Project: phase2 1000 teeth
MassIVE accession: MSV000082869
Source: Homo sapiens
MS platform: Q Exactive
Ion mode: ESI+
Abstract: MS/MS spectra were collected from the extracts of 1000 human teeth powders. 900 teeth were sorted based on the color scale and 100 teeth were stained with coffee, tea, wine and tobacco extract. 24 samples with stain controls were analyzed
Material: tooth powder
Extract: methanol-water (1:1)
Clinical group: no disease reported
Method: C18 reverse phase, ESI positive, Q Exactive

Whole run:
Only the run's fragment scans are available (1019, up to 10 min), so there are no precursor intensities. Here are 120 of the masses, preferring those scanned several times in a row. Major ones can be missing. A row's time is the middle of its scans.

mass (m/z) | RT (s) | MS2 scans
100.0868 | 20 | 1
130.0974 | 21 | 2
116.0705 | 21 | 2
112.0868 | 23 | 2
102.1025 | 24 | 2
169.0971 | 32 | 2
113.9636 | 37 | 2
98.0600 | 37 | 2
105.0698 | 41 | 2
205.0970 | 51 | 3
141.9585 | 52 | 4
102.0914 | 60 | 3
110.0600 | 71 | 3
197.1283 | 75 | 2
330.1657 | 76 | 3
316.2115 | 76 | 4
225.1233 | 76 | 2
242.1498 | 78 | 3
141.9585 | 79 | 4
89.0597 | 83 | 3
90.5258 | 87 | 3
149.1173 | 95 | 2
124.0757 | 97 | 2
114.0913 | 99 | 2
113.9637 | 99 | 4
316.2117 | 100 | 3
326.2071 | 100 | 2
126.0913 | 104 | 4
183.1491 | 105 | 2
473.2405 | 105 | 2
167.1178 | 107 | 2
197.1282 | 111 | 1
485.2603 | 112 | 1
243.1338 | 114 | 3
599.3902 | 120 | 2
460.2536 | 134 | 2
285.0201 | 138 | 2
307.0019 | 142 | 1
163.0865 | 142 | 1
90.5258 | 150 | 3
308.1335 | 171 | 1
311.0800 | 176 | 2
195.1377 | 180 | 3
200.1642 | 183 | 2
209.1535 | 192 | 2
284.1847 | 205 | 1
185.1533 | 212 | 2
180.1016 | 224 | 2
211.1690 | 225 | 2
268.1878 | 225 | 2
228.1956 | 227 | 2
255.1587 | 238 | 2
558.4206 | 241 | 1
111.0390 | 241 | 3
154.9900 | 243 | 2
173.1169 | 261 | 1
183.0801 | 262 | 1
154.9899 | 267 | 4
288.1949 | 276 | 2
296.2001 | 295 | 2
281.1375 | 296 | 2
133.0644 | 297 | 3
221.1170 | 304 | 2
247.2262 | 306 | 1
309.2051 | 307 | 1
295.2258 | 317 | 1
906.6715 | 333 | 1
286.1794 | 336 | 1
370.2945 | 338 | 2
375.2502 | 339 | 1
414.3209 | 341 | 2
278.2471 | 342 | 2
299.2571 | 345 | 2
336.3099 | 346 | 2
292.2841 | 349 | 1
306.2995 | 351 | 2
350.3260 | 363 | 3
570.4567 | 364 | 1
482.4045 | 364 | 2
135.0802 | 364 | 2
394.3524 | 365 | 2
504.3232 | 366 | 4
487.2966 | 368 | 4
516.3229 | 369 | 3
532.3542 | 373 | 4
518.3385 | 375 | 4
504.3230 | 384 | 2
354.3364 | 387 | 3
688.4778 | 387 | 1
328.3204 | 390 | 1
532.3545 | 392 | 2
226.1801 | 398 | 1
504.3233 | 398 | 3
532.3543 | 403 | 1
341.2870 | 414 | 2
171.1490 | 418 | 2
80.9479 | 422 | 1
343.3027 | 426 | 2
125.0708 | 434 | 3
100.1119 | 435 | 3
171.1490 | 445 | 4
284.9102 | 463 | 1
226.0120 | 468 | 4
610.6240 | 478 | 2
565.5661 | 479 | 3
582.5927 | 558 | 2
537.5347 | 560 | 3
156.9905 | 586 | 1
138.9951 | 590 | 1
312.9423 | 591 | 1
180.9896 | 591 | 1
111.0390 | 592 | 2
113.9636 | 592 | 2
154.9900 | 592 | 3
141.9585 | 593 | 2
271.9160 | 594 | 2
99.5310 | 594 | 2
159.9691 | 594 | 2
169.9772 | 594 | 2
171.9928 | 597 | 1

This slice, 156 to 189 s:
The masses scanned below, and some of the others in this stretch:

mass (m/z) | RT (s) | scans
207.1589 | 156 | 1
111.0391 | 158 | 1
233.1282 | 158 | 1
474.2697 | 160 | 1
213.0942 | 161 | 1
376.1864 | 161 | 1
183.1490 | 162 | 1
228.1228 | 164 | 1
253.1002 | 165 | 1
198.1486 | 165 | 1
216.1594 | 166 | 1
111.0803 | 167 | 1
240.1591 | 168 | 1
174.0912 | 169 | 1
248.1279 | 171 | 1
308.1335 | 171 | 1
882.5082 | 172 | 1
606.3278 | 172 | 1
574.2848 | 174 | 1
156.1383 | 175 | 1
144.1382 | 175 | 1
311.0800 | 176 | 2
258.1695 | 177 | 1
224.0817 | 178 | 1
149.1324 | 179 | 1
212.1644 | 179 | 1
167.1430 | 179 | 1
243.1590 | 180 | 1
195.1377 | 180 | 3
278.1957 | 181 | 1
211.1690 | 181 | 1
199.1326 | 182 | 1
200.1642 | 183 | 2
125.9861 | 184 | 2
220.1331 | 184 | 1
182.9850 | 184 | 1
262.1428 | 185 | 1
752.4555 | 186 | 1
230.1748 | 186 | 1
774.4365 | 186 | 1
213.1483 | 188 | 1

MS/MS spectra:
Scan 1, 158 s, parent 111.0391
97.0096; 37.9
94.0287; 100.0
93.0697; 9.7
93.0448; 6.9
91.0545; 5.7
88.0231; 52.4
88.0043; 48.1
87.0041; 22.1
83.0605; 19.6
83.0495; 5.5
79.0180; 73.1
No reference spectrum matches. No confident formula.

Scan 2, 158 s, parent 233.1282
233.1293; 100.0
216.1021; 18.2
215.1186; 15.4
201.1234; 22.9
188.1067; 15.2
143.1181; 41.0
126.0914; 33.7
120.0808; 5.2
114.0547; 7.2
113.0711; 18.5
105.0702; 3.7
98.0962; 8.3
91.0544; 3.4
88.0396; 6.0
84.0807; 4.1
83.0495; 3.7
The ion is C13H17N2O2+. This scan alone may not settle the call. Estimated probability 0.95.
Fragment ions:
233.1293 C13H17N2O2+ (precursor)
216.1021 C13H14NO2+ (loss of NH3)
215.1186 C13H15N2O+ (loss of H2O)
188.1067 C12H14NO+ (loss of CH3NO)
126.0914 C7H12NO+ (loss of C6H5NO)
120.0808 C8H10N+ (loss of C5H7NO2)
114.0547 C5H8NO2+ (loss of C8H9N)
113.0711 C5H9N2O+ (loss of C8H8O)
105.0702 C8H9+ (loss of C5H8N2O2)
98.0962 C6H12N+ (loss of C7H5NO2)
91.0544 C7H7+ (loss of C6H10N2O2)
88.0396 C3H6NO2+ (loss of C10H11N)
84.0807 C5H10N+ (loss of C8H7NO2)
83.0495 C5H7O+ (loss of C8H10N2O)

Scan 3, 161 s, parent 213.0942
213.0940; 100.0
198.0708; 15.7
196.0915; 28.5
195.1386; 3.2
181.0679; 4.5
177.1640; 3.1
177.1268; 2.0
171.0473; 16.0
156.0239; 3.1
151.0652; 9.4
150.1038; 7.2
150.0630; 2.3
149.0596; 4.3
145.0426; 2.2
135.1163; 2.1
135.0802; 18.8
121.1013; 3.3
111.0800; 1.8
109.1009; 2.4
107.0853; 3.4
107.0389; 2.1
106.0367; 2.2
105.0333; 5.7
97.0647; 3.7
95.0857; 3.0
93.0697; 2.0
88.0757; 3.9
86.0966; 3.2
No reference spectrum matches. No confident formula. Precursor loses CH4O to 181.0679, C3H6 to 171.0473. By mass alone: 135.1163 C10H15+, 135.0802 C9H11O+, 121.1013 C9H13+, 109.1009 C8H13+, 107.0853 C8H11+, 97.0647 C6H9O+, 95.0857 C7H11+, 93.0697 C7H9+, 88.0757 C4H10NO+.

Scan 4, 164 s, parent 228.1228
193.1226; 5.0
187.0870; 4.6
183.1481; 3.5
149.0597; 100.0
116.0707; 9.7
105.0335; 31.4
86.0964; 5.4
[M+NH4]+ of C11H14O4, probably 2-(2-Hydroxyethoxy)ethyl benzoate, O=C(OCCOCCO)c1ccccc1. Estimated probability 0.75.
Possible structures for C11H14O4 [M+NH4]+ (probability):
2-(2-Hydroxyethoxy)ethyl benzoate, O=C(OCCOCCO)c1ccccc1, p=75%
other, p=25%
Fragment ions:
149.0597 C9H9O2+
105.0335 C7H5O+ benzoyl

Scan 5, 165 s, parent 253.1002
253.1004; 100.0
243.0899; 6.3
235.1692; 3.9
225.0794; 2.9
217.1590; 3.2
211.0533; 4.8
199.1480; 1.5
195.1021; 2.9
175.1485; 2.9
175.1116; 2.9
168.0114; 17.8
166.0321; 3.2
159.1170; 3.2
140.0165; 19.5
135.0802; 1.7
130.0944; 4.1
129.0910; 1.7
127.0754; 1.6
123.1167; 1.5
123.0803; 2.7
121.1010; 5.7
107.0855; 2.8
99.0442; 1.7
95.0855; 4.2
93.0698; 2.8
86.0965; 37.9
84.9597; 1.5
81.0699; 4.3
Tentative composition C12H17N2O2S+. Estimated probability 0.57.
Fragment ions:
253.1004 C12H17N2O2S+ (precursor)
211.0533 C9H11N2O2S+ (loss of C3H6)
175.1116 C12H15O+ (loss of H2N2OS)
168.0114 C7H6NO2S+ (loss of C5H11N)
166.0321 C8H8NOS+ (loss of C4H9NO)
159.1170 C12H15+ (loss of H2N2O2S)
140.0165 C6H6NOS+ (loss of C6H11NO)
135.0802 C9H11O+ (loss of C3H6N2OS)
129.0910 C7H13O2+ (loss of C5H4N2S)
127.0754 C7H11O2+ (loss of C5H6N2S)
123.0803 C8H11O+ (loss of C4H6N2OS)
121.1010 C9H13+ (loss of C3H4N2O2S)
107.0855 C8H11+ (loss of C4H6N2O2S)
99.0442 C5H7O2+ (loss of C7H10N2S)
95.0855 C7H11+ (loss of C5H6N2O2S)
93.0698 C7H9+ (loss of C5H8N2O2S)
86.0965 C5H12N+ (loss of C7H5NO2S)
81.0699 C6H9+ (loss of C6H8N2O2S)

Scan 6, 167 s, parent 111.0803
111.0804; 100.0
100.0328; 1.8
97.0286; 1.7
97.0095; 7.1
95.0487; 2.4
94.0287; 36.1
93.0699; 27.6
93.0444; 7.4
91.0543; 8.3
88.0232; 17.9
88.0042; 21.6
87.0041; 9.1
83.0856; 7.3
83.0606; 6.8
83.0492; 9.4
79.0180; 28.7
Likely formula C7H10O ([M+H]+, ion C7H11O+).

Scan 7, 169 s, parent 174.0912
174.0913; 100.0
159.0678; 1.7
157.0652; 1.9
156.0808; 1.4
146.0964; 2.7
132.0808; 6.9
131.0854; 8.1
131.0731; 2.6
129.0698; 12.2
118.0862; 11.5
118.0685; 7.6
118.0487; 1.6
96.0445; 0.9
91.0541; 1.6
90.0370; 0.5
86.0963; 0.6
Likely formula C11H11NO ([M+H]+, ion C11H12NO+). Estimated probability 0.73.
Fragment ions:
174.0913 C11H12NO+ (precursor)
159.0678 C10H9NO+•
157.0652 C11H9O+ (loss of NH3)
156.0808 C11H10N+ (loss of H2O)
146.0964 C10H12N+ (loss of CO)
132.0808 C9H10N+ (loss of C2H2O)
131.0854 C10H11+ (loss of HNCO)
129.0698 C10H9+ (loss of CH3NO)
96.0445 C5H6NO+ (loss of C6H6)
91.0541 C7H7+ (loss of C4H5NO)

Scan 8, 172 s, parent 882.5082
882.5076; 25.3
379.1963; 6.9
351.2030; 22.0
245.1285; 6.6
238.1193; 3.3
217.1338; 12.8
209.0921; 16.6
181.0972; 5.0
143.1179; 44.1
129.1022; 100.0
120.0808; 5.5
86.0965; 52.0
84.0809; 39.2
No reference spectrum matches. No confident formula. By mass alone: 143.1179 C7H15N2O+, 129.1022 C6H13N2O+, 120.0808 C8H10N+, 86.0965 C5H12N+, 84.0809 C5H10N+. Commonly read as 86.0965 (leucine or isoleucine immonium), 84.0809 (lysine or pipecolate immonium), though other structures fit.

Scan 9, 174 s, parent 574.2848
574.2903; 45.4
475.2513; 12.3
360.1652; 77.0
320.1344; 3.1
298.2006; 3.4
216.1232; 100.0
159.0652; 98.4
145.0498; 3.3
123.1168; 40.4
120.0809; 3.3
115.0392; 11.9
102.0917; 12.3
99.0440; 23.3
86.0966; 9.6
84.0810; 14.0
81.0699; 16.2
Tentative composition C27H44NO12+. Estimated probability 0.78.
Fragment ions:
574.2903 C27H44NO12+ (precursor)
475.2513 C23H39O10+ (loss of C4H5NO2)
360.1652 C16H26NO8+
216.1232 C10H18NO4+
159.0652 C7H11O4+
123.1168 C9H15+
115.0392 C5H7O3+
102.0917 C5H12NO+
99.0440 C5H7O2+
86.0966 C5H12N+
84.0810 C5H10N+
81.0699 C6H9+

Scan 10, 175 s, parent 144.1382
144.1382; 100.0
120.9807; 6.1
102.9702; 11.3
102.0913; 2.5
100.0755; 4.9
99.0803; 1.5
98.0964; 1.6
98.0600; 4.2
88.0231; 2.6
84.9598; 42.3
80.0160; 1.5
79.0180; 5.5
The ion is C8H18NO+. This scan alone may not settle the call.

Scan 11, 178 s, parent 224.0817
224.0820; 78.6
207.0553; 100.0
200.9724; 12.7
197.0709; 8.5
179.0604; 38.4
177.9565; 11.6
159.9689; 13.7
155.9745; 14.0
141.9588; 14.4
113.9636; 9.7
[M+H]+ of C13H9N3O; best candidate, uncertain: phenazine-1-carboxamide, NC(=O)c1cccc2nc3ccccc3nc12. This scan alone may not settle the call. Estimated probability 0.61.
Possible structures for C13H9N3O [M+H]+ (probability):
phenazine-1-carboxamide, NC(=O)c1cccc2nc3ccccc3nc12, p=61%
other, p=39%
Fragment ions:
224.0820 C13H10N3O+ (precursor)
207.0553 C13H7N2O+ (loss of NH3)
197.0709 C12H9N2O+ (loss of HCN)
179.0604 C12H7N2+ (loss of CH3NO)

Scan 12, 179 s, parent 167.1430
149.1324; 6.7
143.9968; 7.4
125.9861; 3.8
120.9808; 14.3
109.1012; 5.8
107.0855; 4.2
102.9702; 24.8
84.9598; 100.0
The ion is C11H19O+. Some main peaks are unassigned, so the spectrum may be mixed.

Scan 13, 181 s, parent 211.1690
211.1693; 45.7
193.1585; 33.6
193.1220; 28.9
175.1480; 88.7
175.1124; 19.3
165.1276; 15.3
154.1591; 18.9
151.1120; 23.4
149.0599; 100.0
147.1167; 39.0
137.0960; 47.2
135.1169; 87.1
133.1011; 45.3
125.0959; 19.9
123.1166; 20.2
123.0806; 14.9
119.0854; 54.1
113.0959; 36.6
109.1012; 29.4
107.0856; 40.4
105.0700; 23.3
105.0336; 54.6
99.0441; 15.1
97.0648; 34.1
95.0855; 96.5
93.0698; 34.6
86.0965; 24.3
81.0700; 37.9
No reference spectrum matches. No confident formula. Precursor loses H2O to 193.1585, 2 H2O to 175.1480, C2H6O to 165.1276. By mass alone: 165.1276 C11H17O+, 154.1591 C10H20N+, 151.1120 C10H15O+, 137.0960 C9H13O+, 135.1169 C10H15+, 123.1166 C9H15+, 123.0806 C8H11O+, 113.0959 C7H13O+, 109.1012 C8H13+, 107.0856 C8H11+, 99.0441 C5H7O2+, 97.0648 C6H9O+, 95.0855 C7H11+, 93.0698 C7H9+, 81.0700 C6H9+.

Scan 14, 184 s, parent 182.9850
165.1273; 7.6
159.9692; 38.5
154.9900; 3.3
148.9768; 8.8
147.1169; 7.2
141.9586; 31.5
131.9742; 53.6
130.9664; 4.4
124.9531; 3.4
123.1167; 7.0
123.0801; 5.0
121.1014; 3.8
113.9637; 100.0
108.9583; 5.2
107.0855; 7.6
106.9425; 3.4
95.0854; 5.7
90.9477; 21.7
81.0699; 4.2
Likely inorganic or metal-containing ion. This scan alone may not settle the call. Estimated probability 0.78.

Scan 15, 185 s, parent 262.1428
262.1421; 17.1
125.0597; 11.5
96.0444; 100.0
Likely formula C15H19NO3 ([M+H]+, ion C15H20NO3+). Estimated probability 0.74.
Fragment ions:
262.1421 C15H20NO3+ (precursor)
125.0597 C7H9O2+ (loss of C8H11NO)
96.0444 C5H6NO+ (loss of C10H14O2)

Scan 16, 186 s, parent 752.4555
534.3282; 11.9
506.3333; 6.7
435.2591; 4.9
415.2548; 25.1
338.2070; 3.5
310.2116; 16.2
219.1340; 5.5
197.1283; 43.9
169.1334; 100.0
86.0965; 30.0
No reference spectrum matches. No confident formula. By mass alone: 169.1334 C9H17N2O+, 86.0965 C5H12N+. Commonly read as 86.0965 (leucine or isoleucine immonium), though other structures fit.

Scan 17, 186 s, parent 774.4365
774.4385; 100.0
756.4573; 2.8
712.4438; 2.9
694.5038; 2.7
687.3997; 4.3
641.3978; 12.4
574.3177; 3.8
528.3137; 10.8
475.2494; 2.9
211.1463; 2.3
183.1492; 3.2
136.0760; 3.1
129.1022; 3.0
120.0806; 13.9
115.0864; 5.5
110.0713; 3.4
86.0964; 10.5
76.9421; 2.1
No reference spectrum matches. No confident formula. By mass alone: 136.0760 C8H10NO+, 129.1022 C6H13N2O+, 120.0806 C8H10N+, 115.0864 C5H11N2O+, 110.0713 C5H8N3+, 86.0964 C5H12N+. Commonly read as 136.0760 (tyrosine immonium), 120.0806 (phenylalanine immonium), 110.0713 (histidine immonium), though other structures fit.

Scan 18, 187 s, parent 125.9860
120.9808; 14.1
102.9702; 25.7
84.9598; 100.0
Reads as calcium adduct ion (CaC3H4NO2+). Estimated probability 0.65.

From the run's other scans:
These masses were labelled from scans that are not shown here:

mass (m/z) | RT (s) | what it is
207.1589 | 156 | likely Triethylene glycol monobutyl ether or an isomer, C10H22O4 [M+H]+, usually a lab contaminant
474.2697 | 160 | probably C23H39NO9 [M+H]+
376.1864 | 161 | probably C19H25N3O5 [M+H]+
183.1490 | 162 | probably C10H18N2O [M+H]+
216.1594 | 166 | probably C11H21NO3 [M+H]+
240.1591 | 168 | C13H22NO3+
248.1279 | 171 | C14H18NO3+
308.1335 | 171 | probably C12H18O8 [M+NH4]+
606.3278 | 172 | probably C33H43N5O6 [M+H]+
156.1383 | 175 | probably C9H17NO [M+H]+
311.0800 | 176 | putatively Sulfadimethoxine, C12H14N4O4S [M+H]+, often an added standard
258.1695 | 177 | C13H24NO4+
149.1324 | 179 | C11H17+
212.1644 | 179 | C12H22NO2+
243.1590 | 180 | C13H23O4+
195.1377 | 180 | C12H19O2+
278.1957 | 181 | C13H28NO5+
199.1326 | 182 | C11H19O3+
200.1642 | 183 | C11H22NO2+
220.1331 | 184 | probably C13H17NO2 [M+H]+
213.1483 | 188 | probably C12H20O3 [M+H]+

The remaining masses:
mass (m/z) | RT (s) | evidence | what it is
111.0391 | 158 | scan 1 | no label
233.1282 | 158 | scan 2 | probably C13H17N2O2+
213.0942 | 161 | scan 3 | no label
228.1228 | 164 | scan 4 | likely 2-(2-Hydroxyethoxy)ethyl benzoate, C11H14O4 [M+NH4]+, usually a lab contaminant
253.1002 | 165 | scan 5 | tentatively C12H17N2O2S+
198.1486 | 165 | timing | probably [M+H-H2O]+ of the molecule that gives 216.1594 (C11H21NO3)
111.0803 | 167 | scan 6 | probably C7H10O [M+H]+
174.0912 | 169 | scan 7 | probably C11H11NO [M+H]+
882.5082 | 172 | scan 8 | no label
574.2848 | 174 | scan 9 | tentatively C27H44NO12+
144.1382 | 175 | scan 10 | probably C8H18NO+
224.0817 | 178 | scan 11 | tentatively phenazine-1-carboxamide, C13H9N3O [M+H]+
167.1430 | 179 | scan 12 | probably C11H19O+ (the spectrum may be mixed)
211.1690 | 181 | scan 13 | no label
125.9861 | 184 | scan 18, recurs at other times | probably a calcium adduct ion (perhaps background, or a peak's tail)
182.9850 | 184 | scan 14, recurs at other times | probably an inorganic or metal-containing ion (perhaps background, or a peak's tail)
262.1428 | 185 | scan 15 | probably C15H19NO3 [M+H]+
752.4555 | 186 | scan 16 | no label
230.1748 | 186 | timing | probably [M+NH4]+ of the molecule that gives 213.1483 (C12H20O3)
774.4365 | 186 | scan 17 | no label

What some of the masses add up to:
- At 166 s, 2 masses probably come from one molecule, C11H21NO3: 216.1594 [M+H]+ and 198.1486 [M+H-H2O]+.
- At 188 s, 2 masses probably come from one molecule, C12H20O3: 213.1483 [M+H]+ and 230.1748 [M+NH4]+.